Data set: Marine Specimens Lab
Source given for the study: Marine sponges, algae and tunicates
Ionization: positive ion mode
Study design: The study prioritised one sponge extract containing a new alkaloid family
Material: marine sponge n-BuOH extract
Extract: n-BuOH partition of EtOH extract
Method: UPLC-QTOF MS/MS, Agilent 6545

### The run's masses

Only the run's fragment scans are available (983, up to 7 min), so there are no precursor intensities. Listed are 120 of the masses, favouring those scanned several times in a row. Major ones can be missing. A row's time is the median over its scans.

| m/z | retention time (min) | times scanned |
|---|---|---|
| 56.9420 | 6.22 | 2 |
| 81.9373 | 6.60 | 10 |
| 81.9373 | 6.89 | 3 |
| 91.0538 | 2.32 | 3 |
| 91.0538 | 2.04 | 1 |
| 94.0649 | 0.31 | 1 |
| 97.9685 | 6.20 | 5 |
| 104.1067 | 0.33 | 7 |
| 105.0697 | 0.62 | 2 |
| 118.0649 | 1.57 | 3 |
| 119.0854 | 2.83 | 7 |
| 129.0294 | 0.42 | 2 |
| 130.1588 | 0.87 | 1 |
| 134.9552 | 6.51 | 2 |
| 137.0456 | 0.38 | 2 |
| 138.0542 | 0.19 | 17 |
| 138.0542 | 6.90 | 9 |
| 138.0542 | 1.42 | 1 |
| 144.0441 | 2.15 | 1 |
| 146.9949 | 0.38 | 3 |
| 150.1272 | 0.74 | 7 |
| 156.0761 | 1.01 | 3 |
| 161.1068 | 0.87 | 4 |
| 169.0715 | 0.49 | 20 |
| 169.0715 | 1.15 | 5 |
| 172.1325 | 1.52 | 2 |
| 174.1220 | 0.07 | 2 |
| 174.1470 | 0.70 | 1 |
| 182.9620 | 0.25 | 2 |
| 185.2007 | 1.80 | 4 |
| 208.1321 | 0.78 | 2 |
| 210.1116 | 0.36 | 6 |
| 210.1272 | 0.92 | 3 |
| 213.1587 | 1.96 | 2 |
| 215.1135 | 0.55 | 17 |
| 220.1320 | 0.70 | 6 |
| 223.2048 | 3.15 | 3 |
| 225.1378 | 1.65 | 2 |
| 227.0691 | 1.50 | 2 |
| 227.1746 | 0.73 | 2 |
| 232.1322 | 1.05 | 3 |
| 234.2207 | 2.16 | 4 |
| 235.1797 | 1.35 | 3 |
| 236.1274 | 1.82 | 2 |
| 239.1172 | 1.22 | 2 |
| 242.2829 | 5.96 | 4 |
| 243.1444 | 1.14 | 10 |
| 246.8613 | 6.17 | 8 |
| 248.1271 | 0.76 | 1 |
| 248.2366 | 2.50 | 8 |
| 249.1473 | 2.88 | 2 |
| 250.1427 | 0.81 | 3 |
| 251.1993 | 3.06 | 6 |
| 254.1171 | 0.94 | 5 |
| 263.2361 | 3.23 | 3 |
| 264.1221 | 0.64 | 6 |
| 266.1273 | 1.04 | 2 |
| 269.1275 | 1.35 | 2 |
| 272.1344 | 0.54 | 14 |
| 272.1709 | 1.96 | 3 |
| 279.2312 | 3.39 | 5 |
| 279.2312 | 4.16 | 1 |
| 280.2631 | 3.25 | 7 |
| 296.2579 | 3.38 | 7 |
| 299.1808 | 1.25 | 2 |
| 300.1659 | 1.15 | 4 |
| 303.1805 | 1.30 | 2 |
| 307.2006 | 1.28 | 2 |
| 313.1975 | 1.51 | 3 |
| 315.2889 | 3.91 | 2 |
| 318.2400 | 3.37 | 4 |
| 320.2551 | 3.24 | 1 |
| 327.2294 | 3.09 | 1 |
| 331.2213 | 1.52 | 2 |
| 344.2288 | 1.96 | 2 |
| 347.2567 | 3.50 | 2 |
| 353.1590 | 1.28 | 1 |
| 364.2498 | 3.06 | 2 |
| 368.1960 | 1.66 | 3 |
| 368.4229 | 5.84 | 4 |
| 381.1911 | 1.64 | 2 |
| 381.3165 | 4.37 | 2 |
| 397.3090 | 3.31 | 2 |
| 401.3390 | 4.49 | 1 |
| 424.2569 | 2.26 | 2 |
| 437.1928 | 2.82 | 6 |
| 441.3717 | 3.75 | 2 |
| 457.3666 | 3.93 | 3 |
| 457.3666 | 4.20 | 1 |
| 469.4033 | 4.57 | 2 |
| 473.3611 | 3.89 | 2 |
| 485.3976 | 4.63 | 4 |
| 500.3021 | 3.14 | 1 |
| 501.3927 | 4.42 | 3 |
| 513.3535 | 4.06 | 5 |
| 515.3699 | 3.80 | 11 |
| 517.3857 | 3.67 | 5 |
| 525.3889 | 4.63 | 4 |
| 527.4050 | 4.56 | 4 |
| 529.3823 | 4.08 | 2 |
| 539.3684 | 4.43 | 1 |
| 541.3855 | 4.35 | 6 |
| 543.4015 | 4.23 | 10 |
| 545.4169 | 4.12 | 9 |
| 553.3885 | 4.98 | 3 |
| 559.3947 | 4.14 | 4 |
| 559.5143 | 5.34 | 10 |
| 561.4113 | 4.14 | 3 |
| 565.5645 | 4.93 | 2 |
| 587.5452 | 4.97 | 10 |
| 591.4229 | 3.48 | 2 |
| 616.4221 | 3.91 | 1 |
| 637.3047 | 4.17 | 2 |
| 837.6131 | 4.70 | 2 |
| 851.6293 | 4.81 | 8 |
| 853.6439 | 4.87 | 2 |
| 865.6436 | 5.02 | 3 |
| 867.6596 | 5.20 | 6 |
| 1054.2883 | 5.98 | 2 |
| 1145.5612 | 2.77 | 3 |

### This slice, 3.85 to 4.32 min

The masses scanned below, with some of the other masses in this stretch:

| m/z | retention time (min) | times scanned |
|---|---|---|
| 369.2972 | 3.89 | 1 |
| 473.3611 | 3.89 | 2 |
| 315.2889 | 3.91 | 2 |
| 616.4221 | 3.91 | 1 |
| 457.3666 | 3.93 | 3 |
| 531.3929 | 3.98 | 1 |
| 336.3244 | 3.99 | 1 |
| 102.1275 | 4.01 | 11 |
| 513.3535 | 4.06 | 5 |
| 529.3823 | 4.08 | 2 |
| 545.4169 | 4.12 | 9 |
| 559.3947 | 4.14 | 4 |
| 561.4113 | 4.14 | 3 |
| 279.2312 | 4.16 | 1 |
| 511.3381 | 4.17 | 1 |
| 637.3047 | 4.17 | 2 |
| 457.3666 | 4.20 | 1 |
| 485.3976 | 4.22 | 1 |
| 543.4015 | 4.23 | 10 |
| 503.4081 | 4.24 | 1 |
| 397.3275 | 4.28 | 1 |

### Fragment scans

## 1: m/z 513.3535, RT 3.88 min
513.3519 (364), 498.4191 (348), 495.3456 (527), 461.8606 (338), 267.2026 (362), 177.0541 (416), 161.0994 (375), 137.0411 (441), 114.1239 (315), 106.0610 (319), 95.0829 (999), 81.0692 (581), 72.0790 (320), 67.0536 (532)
Precursor loses H2O to 495.3456.

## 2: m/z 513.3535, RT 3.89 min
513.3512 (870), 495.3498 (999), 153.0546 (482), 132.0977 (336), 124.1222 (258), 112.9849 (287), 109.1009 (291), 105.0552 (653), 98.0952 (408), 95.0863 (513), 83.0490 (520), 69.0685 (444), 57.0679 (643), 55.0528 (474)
Small ions: 98.0952 C6H12N+, 95.0863 C7H11+, 69.0685 C5H9+, 55.0528 C4H7+.

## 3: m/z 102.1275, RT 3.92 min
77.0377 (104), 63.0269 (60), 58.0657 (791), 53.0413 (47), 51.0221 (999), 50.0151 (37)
C6H16N+; most likely C6H15N as [M+H]+. No structure assigned.

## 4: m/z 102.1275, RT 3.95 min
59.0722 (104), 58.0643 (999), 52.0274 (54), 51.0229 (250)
[M+H]+ of C6H15N, probably Triethylamine, CCN(CC)CC. Estimated probability 0.76. Likely class: Organonitrogen compounds.
Assigned peaks:
- 58.0643 = C3H8N+
Ranked candidates for C6H15N [M+H]+:
- Triethylamine, CCN(CC)CC: 0.76
- other: 0.24

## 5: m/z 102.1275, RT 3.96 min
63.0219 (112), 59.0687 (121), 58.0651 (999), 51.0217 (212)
[M+H]+ of C6H15N, probably Triethylamine, CCN(CC)CC. Estimated probability 0.76. Likely class: Organonitrogen compounds.
Assigned peaks:
- 58.0651 = C3H8N+
Ranked candidates for C6H15N [M+H]+:
- Triethylamine, CCN(CC)CC: 0.76
- other: 0.24

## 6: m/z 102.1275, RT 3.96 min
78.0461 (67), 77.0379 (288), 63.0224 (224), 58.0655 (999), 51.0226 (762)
C6H16N+; most likely C6H15N as [M+H]+. No structure assigned.

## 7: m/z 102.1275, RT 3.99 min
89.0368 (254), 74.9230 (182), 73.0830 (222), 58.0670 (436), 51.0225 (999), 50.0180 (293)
Composition C6H16N+; not identified further. A better scan would help confirm this. Much of the strong signal is not assigned to this ion.

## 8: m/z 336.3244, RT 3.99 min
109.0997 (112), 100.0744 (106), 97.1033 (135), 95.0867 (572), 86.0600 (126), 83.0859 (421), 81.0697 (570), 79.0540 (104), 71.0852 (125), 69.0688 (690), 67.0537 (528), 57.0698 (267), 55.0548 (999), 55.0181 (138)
Tentatively the lipid FA 22:2 amide (C22H41NO, [M+H]+). Estimated probability 0.58.
Assigned peaks:
- 109.0997 = C8H13+
- 100.0744 = C5H10NO+
- 95.0867 = C7H11+
- 86.0600 = C4H8NO+
- 83.0859 = C6H11+
- 81.0697 = C6H9+
- 79.0540 = C6H7+
- 71.0852 = C5H11+
- 69.0688 = C5H9+
- 67.0537 = C5H7+
- 57.0698 = C4H9+
- 55.0548 = C4H7+
- 55.0181 = C3H3O+

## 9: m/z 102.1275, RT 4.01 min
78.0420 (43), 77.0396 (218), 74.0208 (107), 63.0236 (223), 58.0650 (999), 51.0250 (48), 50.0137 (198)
C6H16N+; most likely C6H15N as [M+H]+. No structure assigned. Estimated probability 0.91. Likely class: Organonitrogen compounds. A better scan would help confirm this.
Assigned peaks:
- 58.0650 = C3H8N+
Ranked candidates for C6H15N [M+H]+:
- Triethylamine, CCN(CC)CC: 0.34
- 1,3-Dimethylbutylamine, CC(C)CC(C)N: 0.09
- Dipropylamine, CCCNCCC: 0.08
- hexylamine, CCCCCCN: 0.07
- other: 0.42

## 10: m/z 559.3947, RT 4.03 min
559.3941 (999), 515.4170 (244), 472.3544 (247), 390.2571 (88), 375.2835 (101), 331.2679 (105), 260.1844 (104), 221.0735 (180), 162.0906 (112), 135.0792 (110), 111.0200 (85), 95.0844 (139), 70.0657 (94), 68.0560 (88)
Small ions: 70.0657 C4H8N+. Often a marker: 70.0657 (proline immonium); isomers are possible.

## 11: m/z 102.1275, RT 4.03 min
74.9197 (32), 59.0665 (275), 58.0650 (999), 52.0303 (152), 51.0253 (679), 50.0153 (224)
[M+H]+ of C6H15N, probably Triethylamine, CCN(CC)CC.

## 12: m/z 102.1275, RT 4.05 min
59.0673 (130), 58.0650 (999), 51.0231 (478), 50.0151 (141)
[M+H]+ of C6H15N, probably Triethylamine, CCN(CC)CC. Estimated probability 0.76. Likely class: Organonitrogen compounds.
Assigned peaks:
- 58.0650 = C3H8N+
Ranked candidates for C6H15N [M+H]+:
- Triethylamine, CCN(CC)CC: 0.76
- other: 0.24

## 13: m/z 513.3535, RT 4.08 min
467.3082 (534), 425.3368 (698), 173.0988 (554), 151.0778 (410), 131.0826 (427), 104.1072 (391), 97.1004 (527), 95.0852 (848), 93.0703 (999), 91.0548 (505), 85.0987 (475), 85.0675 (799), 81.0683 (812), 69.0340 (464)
Small ions: 104.1072 C5H14NO+, 97.1004 C7H13+, 93.0703 C7H9+, 91.0548 C7H7+. Often a marker: 104.1072 (choline), 91.0548 (benzyl or tropylium); isomers are possible. Formula candidates: C27H49N2O7+ 0.25.

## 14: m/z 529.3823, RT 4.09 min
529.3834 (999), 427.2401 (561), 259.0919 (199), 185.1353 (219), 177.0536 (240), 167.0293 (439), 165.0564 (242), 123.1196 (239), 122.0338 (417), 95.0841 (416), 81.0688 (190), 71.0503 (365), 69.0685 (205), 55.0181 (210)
Small ions: 71.0503 C4H7O+, 69.0685 C5H9+, 55.0181 C3H3O+.

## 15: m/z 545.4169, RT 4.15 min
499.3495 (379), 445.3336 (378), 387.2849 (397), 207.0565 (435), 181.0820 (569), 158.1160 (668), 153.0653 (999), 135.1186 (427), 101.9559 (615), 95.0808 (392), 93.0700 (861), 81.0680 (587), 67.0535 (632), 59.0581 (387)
Small ions: 93.0700 C7H9+.

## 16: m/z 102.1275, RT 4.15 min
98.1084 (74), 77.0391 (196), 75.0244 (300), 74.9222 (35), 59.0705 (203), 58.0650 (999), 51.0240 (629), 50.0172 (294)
Composition C6H16N+; not identified further. A better scan would help confirm this.

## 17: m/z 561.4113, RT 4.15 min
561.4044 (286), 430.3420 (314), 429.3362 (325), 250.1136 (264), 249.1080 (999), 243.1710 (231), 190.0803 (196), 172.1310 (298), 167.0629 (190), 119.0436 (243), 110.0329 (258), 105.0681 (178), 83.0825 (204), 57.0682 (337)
Unassigned.

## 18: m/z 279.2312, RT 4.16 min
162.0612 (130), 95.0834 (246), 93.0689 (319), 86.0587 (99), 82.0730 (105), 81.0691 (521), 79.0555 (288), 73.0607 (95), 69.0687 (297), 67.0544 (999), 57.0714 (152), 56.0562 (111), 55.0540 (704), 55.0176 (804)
Composition C18H31O2+; not identified further. Estimated probability 1.00.
Assigned peaks:
- 93.0689 = C7H9+
- 81.0691 = C6H9+
- 79.0555 = C6H7+
- 69.0687 = C5H9+
- 67.0544 = C5H7+
- 55.0540 = C4H7+
- 55.0176 = C3H3O+

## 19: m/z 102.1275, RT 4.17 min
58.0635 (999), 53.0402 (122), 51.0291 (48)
Composition C6H16N+; not identified further. A better scan would help confirm this. Much of the strong signal is not assigned to this ion.

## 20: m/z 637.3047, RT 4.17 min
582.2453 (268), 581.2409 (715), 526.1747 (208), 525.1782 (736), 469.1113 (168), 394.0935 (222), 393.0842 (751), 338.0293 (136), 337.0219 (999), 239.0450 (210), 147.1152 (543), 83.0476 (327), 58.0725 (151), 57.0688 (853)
C33H51O8P2+; most likely C33H50O8P2 as [M+H]+. No structure assigned. Estimated probability 0.76.
Assigned peaks:
- 581.2409 = C29H43O8P2+
- 525.1782 = C25H35O8P2+
- 393.0842 = C15H23O8P2+
- 147.1152 = C11H15+
- 83.0476 = C5H7O+
- 57.0688 = C4H9+
Ranked candidates for C33H50O8P2 [M+H]+:
- CC(C)(C)c1ccc(OP2(=O)OCC3(CO2)COP(=O)(Oc2ccc(C(C)(C)C)cc2C(C)(C)C)OC3)c(C(C)(C)C)c1: 0.48
- other: 0.52

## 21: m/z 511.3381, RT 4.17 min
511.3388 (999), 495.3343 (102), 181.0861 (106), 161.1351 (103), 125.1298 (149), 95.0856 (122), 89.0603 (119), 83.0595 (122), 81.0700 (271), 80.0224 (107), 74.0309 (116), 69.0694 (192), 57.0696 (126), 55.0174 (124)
Small ions: 95.0856 C7H11+, 89.0603 C4H9O2+, 81.0700 C6H9+, 69.0694 C5H9+, 57.0696 C4H9+, 55.0174 C3H3O+. Often a marker: 89.0603 (polyethylene glycol unit); isomers are possible.

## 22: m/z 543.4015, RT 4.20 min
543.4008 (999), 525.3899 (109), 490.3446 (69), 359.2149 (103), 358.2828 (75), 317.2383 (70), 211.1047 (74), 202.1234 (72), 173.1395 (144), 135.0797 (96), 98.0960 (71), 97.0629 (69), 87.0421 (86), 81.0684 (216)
Precursor loses H2O to 525.3899. Small ions: 98.0960 C6H12N+.

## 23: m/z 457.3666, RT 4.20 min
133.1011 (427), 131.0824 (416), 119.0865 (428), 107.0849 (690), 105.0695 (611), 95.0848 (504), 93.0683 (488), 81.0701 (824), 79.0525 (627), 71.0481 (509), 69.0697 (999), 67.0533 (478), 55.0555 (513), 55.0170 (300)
Composition C30H49O3+; not identified further. Estimated probability 0.99.
Assigned peaks:
- 133.1011 = C10H13+
- 119.0865 = C9H11+
- 107.0849 = C8H11+
- 105.0695 = C8H9+
- 95.0848 = C7H11+
- 93.0683 = C7H9+
- 81.0701 = C6H9+
- 71.0481 = C4H7O+
- 69.0697 = C5H9+
- 67.0533 = C5H7+
- 55.0555 = C4H7+
- 55.0170 = C3H3O+

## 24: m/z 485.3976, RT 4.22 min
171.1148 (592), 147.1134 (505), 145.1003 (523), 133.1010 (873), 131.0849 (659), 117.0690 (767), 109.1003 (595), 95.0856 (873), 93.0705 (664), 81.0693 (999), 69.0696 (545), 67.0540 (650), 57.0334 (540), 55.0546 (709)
Composition C32H53O3+; not identified further. Estimated probability 0.98.
Assigned peaks:
- 145.1003 = C11H13+
- 133.1010 = C10H13+
- 131.0849 = C10H11+
- 117.0690 = C9H9+
- 109.1003 = C8H13+
- 95.0856 = C7H11+
- 93.0705 = C7H9+
- 81.0693 = C6H9+
- 69.0696 = C5H9+
- 67.0540 = C5H7+
- 57.0334 = C3H5O+
- 55.0546 = C4H7+

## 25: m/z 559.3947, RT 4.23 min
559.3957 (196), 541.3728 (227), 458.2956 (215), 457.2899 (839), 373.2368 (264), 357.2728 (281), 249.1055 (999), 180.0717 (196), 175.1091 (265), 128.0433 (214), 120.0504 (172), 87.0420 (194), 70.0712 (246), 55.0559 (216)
Unknown.

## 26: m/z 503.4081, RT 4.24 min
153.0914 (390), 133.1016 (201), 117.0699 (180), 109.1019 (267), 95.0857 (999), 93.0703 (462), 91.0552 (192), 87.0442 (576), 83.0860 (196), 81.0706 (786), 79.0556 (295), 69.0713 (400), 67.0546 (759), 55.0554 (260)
Composition C32H55O4+; not identified further. Another ion of the same compound would help confirm this. Estimated probability 0.93.
Assigned peaks:
- 153.0914 = C9H13O2+
- 133.1016 = C10H13+
- 117.0699 = C9H9+
- 109.1019 = C8H13+
- 95.0857 = C7H11+
- 93.0703 = C7H9+
- 91.0552 = C7H7+
- 87.0442 = C4H7O2+
- 83.0860 = C6H11+
- 81.0706 = C6H9+
- 79.0556 = C6H7+
- 69.0713 = C5H9+
- 67.0546 = C5H7+
- 55.0554 = C4H7+

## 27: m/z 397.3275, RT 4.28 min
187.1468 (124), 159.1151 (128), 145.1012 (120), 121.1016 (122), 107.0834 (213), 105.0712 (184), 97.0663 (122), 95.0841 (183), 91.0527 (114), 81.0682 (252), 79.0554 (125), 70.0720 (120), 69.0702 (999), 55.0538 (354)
Best ion formula, uncertain: C24H45O4+. A better scan would help confirm this. Estimated probability 0.76.
Assigned peaks:
- 187.1468 = C14H19+
- 145.1012 = C11H13+
- 121.1016 = C9H13+
- 105.0712 = C8H9+
- 95.0841 = C7H11+
- 91.0527 = C7H7+
- 79.0554 = C6H7+
- 69.0702 = C5H9+
- 55.0538 = C4H7+
Ranked candidates for C24H44O4 [M+H]+:
- CCCCCCOC(=O)CCCCCCCC1OC1CC1OC1CCCCC: 0.03
- CCCCC(C)C(O)CC=C1CCC(O)C1CCCCCCC(=O)OCCC: 0.03
- CCOC(=O)CCCCCCC1C(=CCC(O)CCCC(C)(C)C)CCC1O: 0.03
- CCCCCC(O)CC=C1CCC(O)C1CCCCCCC(=O)OCCCC: 0.03
- CCCCC(CC)C(O)CC=C1CCC(O)C1CCCCCCC(=O)OCC: 0.03
- other: 0.85

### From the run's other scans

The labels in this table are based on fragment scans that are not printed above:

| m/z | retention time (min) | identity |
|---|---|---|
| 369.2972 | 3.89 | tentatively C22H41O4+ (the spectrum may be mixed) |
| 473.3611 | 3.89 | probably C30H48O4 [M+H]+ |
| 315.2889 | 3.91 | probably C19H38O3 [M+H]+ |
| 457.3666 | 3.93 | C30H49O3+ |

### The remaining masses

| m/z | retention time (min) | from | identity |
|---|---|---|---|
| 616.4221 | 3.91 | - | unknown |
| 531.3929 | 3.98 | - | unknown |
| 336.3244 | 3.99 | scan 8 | tentatively FA 22:2 amide, C22H41NO [M+H]+, usually a lab contaminant |
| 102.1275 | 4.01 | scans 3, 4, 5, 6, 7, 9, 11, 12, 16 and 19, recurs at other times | likely Triethylamine, C6H15N [M+H]+, usually a lab contaminant (perhaps background, or a peak's tail) |
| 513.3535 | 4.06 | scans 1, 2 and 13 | unknown |
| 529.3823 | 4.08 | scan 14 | unknown |
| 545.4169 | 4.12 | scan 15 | unknown |
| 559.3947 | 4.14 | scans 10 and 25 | unknown |
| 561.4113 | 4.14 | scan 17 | unknown |
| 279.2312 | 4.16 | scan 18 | C18H31O2+ |
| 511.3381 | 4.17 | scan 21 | unknown |
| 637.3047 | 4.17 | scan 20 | probably C33H50O8P2 [M+H]+ |
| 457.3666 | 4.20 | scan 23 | C30H49O3+ |
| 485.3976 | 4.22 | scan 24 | C32H53O3+ |
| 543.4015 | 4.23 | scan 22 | unknown |
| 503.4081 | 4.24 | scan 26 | probably C32H55O4+ |
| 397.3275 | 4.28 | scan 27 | tentatively C24H45O4+ |